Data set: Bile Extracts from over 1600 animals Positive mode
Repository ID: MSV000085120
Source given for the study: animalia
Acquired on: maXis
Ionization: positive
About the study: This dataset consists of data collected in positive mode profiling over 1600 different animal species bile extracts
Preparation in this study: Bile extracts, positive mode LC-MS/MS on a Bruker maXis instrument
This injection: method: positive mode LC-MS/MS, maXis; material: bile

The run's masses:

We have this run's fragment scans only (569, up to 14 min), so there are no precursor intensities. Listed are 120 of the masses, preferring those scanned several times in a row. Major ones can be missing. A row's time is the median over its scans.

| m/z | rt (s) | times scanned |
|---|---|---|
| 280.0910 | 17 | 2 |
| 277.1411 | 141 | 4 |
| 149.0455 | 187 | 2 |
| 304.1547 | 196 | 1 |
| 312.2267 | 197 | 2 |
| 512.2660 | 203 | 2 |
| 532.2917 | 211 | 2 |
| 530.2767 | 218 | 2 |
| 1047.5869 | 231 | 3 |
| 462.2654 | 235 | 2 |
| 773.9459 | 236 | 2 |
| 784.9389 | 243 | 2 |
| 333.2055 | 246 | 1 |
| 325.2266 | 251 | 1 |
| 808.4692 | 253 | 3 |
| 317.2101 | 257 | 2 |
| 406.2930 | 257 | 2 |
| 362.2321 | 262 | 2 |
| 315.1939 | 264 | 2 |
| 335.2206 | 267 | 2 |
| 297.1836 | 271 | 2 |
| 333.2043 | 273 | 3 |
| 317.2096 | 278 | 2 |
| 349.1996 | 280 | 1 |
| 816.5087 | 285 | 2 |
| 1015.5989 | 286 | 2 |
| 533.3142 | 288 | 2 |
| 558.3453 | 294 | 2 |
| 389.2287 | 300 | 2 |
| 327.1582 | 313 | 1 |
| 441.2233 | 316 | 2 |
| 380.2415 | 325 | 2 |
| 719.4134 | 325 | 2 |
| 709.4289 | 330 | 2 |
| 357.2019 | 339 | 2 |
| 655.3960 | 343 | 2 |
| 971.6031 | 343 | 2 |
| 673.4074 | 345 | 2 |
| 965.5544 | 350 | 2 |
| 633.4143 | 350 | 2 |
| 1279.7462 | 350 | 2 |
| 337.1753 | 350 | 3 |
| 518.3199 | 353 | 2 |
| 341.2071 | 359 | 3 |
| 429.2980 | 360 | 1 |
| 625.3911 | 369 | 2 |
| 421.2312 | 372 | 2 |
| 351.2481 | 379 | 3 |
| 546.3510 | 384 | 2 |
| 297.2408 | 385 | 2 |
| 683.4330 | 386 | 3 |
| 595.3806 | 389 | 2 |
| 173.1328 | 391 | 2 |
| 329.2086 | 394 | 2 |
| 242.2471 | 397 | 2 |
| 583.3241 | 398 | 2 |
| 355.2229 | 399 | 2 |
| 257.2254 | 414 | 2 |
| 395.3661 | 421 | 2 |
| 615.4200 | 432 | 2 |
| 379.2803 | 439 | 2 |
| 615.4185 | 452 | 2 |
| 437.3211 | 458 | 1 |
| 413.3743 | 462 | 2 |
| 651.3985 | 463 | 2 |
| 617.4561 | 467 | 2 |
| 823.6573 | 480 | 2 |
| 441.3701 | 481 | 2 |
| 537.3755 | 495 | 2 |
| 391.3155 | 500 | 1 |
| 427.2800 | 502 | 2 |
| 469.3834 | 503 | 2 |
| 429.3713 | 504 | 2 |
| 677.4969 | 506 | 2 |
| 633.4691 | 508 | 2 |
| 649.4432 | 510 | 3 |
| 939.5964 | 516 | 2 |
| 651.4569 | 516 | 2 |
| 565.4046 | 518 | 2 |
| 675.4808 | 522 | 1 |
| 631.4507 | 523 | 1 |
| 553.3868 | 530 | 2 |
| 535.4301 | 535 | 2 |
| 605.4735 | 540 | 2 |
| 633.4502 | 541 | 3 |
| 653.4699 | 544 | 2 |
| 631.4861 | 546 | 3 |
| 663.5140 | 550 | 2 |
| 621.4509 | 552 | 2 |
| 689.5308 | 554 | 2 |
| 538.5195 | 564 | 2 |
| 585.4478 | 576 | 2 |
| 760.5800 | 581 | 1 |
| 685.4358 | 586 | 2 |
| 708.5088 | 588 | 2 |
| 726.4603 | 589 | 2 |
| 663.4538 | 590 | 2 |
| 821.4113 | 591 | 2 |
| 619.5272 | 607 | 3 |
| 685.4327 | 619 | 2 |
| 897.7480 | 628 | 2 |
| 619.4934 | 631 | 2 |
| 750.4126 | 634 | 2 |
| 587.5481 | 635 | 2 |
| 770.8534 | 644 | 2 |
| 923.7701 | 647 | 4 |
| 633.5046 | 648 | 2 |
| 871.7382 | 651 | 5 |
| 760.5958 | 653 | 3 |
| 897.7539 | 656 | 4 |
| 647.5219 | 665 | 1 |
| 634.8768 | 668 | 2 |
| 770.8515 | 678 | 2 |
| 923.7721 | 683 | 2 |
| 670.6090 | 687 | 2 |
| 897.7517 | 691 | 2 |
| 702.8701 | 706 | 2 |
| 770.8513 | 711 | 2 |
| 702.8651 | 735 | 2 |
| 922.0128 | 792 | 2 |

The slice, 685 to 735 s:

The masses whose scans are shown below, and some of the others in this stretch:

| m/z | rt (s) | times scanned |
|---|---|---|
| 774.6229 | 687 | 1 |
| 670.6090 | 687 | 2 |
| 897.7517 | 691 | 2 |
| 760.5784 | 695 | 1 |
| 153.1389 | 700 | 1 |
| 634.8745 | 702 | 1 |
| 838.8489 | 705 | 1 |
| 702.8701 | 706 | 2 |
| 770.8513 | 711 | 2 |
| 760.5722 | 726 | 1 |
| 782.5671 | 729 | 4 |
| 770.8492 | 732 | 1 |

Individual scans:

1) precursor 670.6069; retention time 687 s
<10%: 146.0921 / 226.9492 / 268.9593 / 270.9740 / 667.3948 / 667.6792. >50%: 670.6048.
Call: Reads as inorganic or metal-containing ion. A better scan would help confirm this.

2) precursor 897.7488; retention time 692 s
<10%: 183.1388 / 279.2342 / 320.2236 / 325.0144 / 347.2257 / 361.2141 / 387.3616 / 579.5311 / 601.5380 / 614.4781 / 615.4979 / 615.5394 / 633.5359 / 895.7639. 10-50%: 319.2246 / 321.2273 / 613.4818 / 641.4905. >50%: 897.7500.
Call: Best ion formula, uncertain: C55H102NaO7+.
Peak formulas, by exact mass:
  183.1388 C11H19O2+
  601.5380 C36H73O6+
  613.4818 C37H66NaO5+
  897.7500 C55H102NaO7+ (precursor)

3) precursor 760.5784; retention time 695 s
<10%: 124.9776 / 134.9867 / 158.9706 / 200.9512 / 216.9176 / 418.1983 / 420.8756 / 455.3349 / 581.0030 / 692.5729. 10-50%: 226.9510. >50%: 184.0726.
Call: Ion C42H83NO8P+, likely [M+H]+ of C42H82NO8P; structure open.
Peak formulas, by exact mass:
  184.0726 C5H15NO4P+

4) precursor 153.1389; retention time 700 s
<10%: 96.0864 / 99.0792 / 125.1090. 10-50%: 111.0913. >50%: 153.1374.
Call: Best ion formula, uncertain: C9H17N2+. A better scan would help confirm this.

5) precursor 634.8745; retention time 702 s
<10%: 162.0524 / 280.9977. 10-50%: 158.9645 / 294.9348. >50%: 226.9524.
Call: Reads as salt cluster ion.

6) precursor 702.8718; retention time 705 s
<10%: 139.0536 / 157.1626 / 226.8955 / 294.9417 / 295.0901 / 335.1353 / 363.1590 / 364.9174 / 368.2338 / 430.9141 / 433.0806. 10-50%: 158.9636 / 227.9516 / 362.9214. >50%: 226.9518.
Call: Reads as salt cluster ion (C10O10F15Na6+).

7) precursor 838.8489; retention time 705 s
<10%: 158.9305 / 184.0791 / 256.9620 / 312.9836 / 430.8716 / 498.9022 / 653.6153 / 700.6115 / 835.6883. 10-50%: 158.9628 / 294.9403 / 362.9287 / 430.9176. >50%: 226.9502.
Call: Reads as salt cluster ion (C12H8O20F6Na11+).

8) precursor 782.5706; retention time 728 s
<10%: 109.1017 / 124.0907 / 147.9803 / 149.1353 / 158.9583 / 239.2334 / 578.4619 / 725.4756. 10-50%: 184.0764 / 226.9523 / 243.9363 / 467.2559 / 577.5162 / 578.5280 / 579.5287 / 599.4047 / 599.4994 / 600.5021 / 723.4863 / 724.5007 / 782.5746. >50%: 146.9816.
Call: Ion C42H82NNaO8P+, likely [M+Na]+ of C42H82NO8P; structure open.
Peak formulas, by exact mass:
  109.1017 C8H13+
  146.9816 C2H5NaO4P+
  147.9803 C3H3NO4P+
  184.0764 C12H10NO+
  467.2559 C23H41NaO6P+
  782.5746 C42H82NNaO8P+ (precursor)

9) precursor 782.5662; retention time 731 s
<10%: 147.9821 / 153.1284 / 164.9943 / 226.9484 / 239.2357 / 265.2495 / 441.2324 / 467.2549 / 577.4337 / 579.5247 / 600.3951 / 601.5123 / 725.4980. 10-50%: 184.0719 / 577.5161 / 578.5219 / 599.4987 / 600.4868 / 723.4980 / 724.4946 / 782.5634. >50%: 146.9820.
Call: [M+Na]+ of PC 34:1, C42H82NO8P.
Peak formulas, by exact mass:
  146.9820 C2H5NaO4P+
  577.4337 C33H63NaO4P+
  723.4980 C39H73NaO8P+ loss of C3H9N
  782.5634 C42H82NNaO8P+ (precursor)

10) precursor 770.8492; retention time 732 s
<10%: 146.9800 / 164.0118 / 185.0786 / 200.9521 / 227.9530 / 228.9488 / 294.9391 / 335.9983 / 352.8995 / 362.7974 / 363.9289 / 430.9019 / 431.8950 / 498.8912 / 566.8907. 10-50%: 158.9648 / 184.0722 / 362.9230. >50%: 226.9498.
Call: Reads as salt cluster ion.

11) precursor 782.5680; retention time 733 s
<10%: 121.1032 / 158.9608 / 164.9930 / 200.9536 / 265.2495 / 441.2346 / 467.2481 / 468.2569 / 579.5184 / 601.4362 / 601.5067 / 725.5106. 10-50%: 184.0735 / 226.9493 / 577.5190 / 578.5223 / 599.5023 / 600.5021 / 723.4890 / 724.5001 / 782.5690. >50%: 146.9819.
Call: [M+Na]+ of PC 34:1, C42H82NO8P.
Peak formulas, by exact mass:
  146.9819 C2H5NaO4P+
  164.9930 C2H7NaO5P+
  723.4890 C39H73NaO8P+ loss of C3H9N
  782.5690 C42H82NNaO8P+ (precursor)

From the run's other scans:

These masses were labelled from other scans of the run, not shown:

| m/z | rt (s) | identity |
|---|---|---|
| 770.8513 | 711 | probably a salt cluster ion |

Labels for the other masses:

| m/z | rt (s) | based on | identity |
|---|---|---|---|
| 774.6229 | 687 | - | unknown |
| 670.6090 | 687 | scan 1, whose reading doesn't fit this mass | unknown |
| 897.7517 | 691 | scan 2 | tentatively C55H102NaO7+ |
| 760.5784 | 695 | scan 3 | probably C42H82NO8P [M+H]+ |
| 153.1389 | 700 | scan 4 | tentatively C9H17N2+ |
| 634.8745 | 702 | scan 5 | probably a salt cluster ion |
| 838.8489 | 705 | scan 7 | probably a salt cluster ion |
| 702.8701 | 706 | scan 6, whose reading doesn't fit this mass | unknown |
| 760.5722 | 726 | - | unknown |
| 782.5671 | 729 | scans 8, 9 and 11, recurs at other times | PC 34:1, C42H82NO8P [M+Na]+ (perhaps background, or a peak's tail) |
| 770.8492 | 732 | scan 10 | probably a salt cluster ion |